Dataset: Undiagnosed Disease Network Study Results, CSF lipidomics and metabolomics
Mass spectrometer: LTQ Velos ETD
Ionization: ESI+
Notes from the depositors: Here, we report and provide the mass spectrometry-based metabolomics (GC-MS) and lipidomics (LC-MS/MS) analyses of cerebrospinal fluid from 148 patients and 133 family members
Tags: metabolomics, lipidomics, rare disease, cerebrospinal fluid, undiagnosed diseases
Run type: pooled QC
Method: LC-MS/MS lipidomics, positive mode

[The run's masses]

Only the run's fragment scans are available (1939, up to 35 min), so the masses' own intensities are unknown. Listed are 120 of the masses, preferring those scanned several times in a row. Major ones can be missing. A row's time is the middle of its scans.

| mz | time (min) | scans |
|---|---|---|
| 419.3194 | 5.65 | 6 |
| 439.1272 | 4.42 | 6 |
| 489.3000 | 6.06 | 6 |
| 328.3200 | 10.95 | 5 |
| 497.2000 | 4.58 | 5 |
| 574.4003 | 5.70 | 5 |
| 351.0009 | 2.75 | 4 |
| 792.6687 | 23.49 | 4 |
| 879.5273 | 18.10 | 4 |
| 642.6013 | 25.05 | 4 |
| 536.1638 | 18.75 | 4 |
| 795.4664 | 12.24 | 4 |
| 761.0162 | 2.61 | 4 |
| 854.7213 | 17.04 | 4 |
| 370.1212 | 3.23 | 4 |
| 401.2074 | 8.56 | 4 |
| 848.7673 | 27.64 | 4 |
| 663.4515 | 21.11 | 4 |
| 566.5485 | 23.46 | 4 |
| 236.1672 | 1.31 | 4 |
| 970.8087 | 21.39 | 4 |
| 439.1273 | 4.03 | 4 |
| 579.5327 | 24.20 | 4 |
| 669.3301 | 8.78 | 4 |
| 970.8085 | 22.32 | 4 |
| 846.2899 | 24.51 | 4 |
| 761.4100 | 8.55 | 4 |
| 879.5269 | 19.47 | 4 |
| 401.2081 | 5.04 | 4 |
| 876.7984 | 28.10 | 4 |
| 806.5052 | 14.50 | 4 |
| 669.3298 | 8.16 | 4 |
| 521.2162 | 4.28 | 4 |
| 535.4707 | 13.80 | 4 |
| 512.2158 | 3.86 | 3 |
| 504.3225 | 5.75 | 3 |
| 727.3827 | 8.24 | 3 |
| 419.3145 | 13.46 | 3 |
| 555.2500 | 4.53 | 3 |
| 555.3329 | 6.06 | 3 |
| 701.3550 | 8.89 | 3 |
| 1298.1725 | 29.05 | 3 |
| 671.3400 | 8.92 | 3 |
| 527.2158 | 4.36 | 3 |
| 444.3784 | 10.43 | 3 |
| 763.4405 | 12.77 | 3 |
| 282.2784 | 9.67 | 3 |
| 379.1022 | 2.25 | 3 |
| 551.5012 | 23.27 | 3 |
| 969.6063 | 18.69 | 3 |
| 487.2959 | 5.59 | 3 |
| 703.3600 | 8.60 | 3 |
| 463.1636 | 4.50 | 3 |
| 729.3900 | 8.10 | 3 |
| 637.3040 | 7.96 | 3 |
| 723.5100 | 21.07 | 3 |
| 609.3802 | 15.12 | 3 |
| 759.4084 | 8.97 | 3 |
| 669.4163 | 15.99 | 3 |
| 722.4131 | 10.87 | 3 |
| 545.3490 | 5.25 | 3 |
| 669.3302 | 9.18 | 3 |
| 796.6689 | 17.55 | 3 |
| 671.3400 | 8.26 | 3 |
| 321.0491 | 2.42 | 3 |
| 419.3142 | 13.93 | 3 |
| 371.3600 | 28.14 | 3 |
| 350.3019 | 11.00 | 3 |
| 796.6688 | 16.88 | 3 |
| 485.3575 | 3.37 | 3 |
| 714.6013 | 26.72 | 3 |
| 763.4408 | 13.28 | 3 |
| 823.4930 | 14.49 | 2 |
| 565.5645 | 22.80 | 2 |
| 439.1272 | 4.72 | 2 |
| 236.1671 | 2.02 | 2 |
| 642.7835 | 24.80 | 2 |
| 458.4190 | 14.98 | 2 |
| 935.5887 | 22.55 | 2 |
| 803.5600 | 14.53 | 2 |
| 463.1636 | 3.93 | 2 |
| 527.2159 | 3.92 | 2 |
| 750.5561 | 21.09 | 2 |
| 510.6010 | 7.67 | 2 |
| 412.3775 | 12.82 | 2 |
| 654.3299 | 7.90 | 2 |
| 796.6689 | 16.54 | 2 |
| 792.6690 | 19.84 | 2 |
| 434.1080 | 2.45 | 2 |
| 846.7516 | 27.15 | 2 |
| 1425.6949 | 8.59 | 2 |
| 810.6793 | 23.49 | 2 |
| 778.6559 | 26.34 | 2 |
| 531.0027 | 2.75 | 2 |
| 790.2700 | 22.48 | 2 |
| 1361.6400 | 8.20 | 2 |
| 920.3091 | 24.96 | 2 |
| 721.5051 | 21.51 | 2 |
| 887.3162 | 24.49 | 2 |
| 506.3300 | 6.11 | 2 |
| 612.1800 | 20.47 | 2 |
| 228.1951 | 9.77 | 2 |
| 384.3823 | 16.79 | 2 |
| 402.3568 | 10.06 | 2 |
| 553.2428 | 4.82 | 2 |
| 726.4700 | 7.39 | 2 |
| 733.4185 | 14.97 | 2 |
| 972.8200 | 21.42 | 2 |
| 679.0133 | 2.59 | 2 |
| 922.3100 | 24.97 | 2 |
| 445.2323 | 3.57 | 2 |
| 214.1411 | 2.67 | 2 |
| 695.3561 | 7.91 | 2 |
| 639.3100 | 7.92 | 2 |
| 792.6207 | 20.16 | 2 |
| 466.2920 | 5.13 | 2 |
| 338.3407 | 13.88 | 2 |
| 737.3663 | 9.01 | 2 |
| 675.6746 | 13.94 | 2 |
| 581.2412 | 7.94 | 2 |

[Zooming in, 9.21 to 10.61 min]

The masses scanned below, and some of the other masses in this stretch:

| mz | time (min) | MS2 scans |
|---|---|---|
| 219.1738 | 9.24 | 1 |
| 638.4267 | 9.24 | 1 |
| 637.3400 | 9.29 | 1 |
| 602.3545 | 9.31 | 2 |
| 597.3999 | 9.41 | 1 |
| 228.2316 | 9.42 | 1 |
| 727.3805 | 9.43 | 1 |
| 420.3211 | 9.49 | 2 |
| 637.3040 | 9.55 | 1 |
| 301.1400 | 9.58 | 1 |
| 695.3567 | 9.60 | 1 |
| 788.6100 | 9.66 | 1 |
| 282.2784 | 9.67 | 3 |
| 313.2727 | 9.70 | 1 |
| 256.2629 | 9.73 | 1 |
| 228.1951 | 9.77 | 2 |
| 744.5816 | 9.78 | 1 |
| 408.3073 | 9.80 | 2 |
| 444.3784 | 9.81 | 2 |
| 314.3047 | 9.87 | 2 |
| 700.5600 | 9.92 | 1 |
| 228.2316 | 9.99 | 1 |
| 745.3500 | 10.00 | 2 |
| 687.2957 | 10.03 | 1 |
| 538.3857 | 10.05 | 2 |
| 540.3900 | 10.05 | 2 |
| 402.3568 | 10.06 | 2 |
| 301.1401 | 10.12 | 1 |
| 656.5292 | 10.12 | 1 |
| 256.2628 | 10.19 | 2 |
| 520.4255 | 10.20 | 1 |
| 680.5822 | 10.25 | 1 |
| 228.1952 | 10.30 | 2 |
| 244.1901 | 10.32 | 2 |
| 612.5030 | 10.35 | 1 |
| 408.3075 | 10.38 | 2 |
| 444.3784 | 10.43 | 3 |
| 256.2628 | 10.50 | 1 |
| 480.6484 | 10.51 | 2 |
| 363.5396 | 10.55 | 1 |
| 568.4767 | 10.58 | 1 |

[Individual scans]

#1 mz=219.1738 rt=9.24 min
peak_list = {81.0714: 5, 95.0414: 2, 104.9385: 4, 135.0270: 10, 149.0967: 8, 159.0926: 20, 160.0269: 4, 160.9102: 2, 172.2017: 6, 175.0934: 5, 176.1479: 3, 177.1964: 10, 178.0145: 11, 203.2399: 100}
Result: Tentative composition C15H23O+. A better scan would help confirm this. Much of the strong signal is not assigned to this ion.

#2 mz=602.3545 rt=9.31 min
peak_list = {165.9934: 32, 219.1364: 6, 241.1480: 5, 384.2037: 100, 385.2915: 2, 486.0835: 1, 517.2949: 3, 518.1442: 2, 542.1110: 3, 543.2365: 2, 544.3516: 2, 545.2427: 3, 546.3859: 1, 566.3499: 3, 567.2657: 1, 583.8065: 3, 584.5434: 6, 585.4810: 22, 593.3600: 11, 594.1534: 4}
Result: [M+Na]+ of C34H49N3O5, probably Cn1c(=O)n(Cc2cc(C(C)(C)C)c(O)c(C(C)(C)C)c2)c(=O)n(Cc2cc(C(C)(C)C)c(O)c(C(C)(C)C)c2)c1=O. Likely class: Benzene and substituted derivatives. A better scan would help confirm this.
Structure candidates for C34H49N3O5 [M+Na]+, most likely first:
73% Cn1c(=O)n(Cc2cc(C(C)(C)C)c(O)c(C(C)(C)C)c2)c(=O)n(Cc2cc(C(C)(C)C)c(O)c(C(C)(C)C)c2)c1=O
27% other
Annotated peaks:
384.2037: C23H27N3NaO+

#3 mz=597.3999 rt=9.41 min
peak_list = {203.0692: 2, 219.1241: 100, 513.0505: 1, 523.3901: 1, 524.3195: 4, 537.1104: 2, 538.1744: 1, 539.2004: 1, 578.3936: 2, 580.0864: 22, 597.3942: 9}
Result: Tentative composition C34H53N4O5+. Another ion of the same compound would help confirm this.
Annotated peaks:
219.1241: C11H15N4O+
597.3942: C34H53N4O5+ (precursor)

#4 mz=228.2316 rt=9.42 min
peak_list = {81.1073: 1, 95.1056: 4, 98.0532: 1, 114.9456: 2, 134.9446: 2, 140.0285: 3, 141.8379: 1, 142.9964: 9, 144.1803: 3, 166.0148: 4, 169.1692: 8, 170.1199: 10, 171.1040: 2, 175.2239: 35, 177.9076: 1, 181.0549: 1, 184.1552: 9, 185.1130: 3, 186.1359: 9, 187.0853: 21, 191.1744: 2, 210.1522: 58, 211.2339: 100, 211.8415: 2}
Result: Tentative composition C14H30NO+. A better scan would help confirm this. Much of the strong signal is not assigned to this ion.

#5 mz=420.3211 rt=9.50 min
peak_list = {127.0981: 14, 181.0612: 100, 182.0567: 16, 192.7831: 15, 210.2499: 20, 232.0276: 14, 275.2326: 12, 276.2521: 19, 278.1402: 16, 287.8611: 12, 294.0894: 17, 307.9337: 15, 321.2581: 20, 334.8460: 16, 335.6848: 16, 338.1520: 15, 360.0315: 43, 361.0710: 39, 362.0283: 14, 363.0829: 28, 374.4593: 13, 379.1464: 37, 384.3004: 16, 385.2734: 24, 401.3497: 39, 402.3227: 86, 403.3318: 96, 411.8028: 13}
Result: Losses from the precursor: 2 H2O to 384.3004. Fragments with one fitting formula: 127.0981 C5H11N4+.

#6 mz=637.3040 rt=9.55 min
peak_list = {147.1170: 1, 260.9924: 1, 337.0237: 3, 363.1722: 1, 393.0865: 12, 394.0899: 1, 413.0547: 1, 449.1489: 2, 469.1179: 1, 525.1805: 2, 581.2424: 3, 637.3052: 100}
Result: Losses from the precursor: C4H8 to 581.2424. Fragments with one fitting formula: 147.1170 C11H15+.

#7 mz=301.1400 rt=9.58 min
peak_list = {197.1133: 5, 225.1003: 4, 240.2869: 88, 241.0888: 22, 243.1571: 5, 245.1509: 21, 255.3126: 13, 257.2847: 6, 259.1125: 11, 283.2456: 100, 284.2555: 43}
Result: The ion is C16H22NaO4+. Another ion of the same compound would help confirm this.

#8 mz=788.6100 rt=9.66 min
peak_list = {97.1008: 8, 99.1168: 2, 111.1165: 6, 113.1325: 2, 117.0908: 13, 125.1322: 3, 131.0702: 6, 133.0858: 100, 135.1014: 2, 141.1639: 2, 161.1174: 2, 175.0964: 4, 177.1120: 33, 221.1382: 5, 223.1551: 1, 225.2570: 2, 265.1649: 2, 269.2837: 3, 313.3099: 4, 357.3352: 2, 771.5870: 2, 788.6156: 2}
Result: [M+NH4]+ of C40H82O13; a weak lead is CCCCCCCCCCCCCCCCOCCOCCOCCOCCOCCOCCOCCOCCOCCOCCOCCOCCO or something close to it.
Annotated peaks:
97.1008: C7H13+
111.1165: C8H15+
117.0908: C6H13O2+
131.0702: C6H11O3+
133.0858: C6H13O3+
175.0964: C8H15O4+
177.1120: C8H17O4+
221.1382: C10H21O5+
313.3099: C20H41O2+
788.6156: C40H86NO13+ (precursor)

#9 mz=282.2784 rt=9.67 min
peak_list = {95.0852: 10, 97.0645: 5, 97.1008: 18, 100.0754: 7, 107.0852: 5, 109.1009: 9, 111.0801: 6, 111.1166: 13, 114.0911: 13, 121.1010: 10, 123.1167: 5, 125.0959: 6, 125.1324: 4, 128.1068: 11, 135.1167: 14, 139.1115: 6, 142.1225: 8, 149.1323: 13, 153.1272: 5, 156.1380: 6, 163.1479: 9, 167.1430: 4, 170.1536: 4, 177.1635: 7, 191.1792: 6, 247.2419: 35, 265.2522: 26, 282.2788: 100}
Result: Tentatively the lipid FA 18:1 amide (C18H35NO, [M+H]+).
Annotated peaks:
95.0852: C7H11+
97.0645: C6H9O+
97.1008: C7H13+
100.0754: C5H10NO+
107.0852: C8H11+
109.1009: C8H13+
111.0801: C7H11O+
111.1166: C8H15+
114.0911: C6H12NO+
121.1010: C9H13+
123.1167: C9H15+
125.0959: C8H13O+
125.1324: C9H17+
128.1068: C7H14NO+
135.1167: C10H15+
139.1115: C9H15O+
142.1225: C8H16NO+
149.1323: C11H17+
153.1272: C10H17O+
156.1380: C9H18NO+
167.1430: C11H19O+
170.1536: C10H20NO+
247.2419: C18H31+ loss of H2O + NH3
265.2522: C18H33O+ loss of NH3
282.2788: C18H36NO+ (precursor)

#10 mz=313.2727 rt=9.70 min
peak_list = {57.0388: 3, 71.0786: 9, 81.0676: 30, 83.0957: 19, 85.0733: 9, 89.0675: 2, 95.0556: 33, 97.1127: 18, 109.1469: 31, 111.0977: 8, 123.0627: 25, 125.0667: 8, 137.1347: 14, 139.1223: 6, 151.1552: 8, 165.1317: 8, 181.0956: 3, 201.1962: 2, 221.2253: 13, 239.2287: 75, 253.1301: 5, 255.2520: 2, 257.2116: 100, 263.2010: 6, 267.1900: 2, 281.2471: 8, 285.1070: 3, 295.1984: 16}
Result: The ion is C19H37O3+. Much of the strong signal is not assigned to this ion.

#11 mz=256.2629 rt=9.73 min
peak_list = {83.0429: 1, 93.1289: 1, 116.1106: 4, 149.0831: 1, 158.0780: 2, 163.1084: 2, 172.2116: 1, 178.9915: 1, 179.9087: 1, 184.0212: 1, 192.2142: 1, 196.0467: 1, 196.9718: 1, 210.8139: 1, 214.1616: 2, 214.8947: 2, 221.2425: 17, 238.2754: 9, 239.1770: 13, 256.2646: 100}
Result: Tentative composition C16H34NO+. A better scan would help confirm this.

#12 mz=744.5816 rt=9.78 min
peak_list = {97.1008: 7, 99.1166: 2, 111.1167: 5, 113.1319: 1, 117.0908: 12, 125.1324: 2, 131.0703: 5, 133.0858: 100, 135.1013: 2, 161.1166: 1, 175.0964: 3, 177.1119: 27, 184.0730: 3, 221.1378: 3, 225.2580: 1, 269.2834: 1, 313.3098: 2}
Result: [M+NH4]+ of C38H78O12; a weak lead is CCCCCCCCCCCCCCCCOCCOCCOCCOCCOCCOCCOCCOCCOCCOCCOCCO or something close to it. Likely class: Organooxygen compounds.
Annotated peaks:
97.1008: C7H13+
111.1167: C8H15+
117.0908: C6H13O2+
131.0703: C6H11O3+
133.0858: C6H13O3+
177.1119: C8H17O4+

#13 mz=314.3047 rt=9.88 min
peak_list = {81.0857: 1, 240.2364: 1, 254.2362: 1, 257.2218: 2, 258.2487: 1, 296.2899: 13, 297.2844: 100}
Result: Tentative composition C19H40NO2+. Much of the strong signal is not assigned to this ion.

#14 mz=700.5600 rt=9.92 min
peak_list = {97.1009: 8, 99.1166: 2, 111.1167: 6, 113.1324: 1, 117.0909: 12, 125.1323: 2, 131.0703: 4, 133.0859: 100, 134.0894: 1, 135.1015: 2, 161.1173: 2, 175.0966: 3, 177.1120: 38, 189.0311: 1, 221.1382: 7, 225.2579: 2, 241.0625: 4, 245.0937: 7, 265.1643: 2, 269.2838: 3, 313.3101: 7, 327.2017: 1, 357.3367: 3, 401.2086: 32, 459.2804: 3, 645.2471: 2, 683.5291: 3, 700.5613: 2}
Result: Tentative formulas, best first: C40H79NO6P+, score 0.29. Fragments with one fitting formula: 133.0859 C6H13O3+, 117.0909 C6H13O2+, 111.1167 C8H15+, 97.1009 C7H13+. Possible markers: 133.0859 (polyethylene glycol unit).

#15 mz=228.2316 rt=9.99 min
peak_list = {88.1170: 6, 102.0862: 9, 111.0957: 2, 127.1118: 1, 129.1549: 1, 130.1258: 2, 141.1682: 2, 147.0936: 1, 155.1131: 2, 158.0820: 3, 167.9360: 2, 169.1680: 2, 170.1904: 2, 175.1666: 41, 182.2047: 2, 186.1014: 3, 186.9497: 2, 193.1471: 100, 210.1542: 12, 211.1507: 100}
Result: Tentative composition C14H30NO+. A better scan would help confirm this. Much of the strong signal is not assigned to this ion.

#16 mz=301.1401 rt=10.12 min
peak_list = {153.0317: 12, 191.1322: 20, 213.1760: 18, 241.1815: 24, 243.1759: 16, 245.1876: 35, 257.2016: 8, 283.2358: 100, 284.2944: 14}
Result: Tentative composition C16H22NaO4+.

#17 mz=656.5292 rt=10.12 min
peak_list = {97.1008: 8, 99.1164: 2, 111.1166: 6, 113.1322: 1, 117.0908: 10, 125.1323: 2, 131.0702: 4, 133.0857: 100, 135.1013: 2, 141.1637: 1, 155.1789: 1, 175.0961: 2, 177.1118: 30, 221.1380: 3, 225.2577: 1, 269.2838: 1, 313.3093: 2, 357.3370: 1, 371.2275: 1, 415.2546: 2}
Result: [M+NH4]+ of C34H70O10; a weak lead is CCCCCCCCCCCCCCCCOCCOCCOCCOCCOCCOCCOCCOCCOCCO or something close to it. Likely class: Organooxygen compounds.
Annotated peaks:
97.1008: C7H13+
111.1166: C8H15+
117.0908: C6H13O2+

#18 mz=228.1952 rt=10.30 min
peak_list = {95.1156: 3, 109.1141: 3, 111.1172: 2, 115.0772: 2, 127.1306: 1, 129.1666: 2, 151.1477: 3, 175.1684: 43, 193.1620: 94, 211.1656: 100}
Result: The ion is C13H26NO2+. A better scan would help confirm this.

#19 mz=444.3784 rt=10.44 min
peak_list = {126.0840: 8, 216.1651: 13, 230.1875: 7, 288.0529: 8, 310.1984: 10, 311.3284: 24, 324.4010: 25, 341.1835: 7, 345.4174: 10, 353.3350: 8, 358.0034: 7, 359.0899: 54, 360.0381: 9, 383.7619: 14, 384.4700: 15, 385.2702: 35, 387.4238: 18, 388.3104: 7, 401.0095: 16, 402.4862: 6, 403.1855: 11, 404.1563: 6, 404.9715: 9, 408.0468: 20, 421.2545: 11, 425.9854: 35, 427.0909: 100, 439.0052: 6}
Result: Reads as siloxane background ion. A better scan would help confirm this.

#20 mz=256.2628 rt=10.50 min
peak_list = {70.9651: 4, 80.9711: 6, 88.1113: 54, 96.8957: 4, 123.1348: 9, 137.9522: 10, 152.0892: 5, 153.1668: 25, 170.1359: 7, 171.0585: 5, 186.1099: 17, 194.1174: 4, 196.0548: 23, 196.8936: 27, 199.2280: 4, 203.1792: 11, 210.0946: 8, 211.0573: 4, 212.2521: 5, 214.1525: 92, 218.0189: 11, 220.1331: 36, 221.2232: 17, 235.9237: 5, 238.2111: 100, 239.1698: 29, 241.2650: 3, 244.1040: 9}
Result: Tentative composition C16H34NO+.

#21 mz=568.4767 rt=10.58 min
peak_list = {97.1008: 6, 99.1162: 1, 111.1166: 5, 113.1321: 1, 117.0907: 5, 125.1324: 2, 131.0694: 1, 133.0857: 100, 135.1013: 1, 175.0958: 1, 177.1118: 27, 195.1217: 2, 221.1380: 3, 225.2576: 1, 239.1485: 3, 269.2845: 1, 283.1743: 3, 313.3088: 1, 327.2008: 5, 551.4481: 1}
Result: [M+NH4]+ of C30H62O8; a weak lead is CCCCCCCCCCCCCCCCOCCOCCOCCOCCOCCOCCOCCO or something close to it.
Annotated peaks:
97.1008: C7H13+
111.1166: C8H15+
117.0907: C6H13O2+
327.2008: C14H31O8+

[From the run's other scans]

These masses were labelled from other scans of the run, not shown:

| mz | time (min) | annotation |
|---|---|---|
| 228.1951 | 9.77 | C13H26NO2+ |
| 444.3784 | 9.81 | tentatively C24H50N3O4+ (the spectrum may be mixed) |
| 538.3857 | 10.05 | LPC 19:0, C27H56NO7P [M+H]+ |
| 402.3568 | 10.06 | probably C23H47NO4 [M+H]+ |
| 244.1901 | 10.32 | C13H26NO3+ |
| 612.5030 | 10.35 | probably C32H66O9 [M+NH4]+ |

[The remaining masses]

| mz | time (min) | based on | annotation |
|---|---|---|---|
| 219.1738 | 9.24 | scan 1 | tentatively C15H23O+ (the spectrum may be mixed) |
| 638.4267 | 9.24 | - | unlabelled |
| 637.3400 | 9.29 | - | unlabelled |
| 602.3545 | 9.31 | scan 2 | likely Cn1c(=O)n(Cc2cc(C(C)(C)C)c(O)c(C(C)(C)C)c2)c(=O)n(Cc2cc(C(C)(C)C)c(O)c(C(C)(C)C)c2)c1=O, C34H49N3O5 [M+Na]+, usually a lab contaminant |
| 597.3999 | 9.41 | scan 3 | tentatively C34H53N4O5+ |
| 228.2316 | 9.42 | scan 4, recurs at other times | tentatively C14H30NO+ (the spectrum may be mixed) (perhaps background, or a peak's tail) |
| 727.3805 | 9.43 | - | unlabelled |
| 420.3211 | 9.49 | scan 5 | unlabelled |
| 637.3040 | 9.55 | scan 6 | unlabelled |
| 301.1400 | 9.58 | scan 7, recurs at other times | probably C16H22NaO4+ (perhaps background, or a peak's tail) |
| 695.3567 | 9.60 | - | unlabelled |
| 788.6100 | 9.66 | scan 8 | tentatively CCCCCCCCCCCCCCCCOCCOCCOCCOCCOCCOCCOCCOCCOCCOCCOCCOCCO or an isomer, C40H82O13 [M+NH4]+, usually a lab contaminant |
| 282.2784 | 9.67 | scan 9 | tentatively FA 18:1 amide, C18H35NO [M+H]+, usually a lab contaminant |
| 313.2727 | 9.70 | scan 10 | probably C19H37O3+ (the spectrum may be mixed) |
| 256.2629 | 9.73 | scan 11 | tentatively C16H34NO+ |
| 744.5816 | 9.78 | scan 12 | tentatively CCCCCCCCCCCCCCCCOCCOCCOCCOCCOCCOCCOCCOCCOCCOCCOCCO or an isomer, C38H78O12 [M+NH4]+, usually a lab contaminant |
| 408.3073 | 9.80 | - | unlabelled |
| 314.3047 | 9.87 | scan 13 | tentatively C19H40NO2+ (the spectrum may be mixed) |
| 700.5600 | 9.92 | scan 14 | unlabelled |
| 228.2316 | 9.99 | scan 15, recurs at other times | tentatively C14H30NO+ (the spectrum may be mixed) (perhaps background, or a peak's tail) |
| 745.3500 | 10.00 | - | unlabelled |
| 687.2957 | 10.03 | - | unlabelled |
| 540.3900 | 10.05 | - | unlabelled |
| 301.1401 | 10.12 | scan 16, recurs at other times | tentatively C16H22NaO4+ (perhaps background, or a peak's tail) |
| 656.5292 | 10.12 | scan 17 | tentatively CCCCCCCCCCCCCCCCOCCOCCOCCOCCOCCOCCOCCOCCOCCO or an isomer, C34H70O10 [M+NH4]+, usually a lab contaminant |
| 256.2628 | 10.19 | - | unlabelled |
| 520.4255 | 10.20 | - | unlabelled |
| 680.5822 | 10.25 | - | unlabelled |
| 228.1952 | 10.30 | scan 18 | probably C13H26NO2+ |
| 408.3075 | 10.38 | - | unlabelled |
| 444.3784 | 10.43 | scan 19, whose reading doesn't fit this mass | unlabelled |
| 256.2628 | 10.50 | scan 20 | tentatively C16H34NO+ |
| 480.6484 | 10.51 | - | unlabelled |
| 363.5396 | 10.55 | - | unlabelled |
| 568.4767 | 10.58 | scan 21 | tentatively CCCCCCCCCCCCCCCCOCCOCCOCCOCCOCCOCCOCCO or an isomer, C30H62O8 [M+NH4]+, usually a lab contaminant |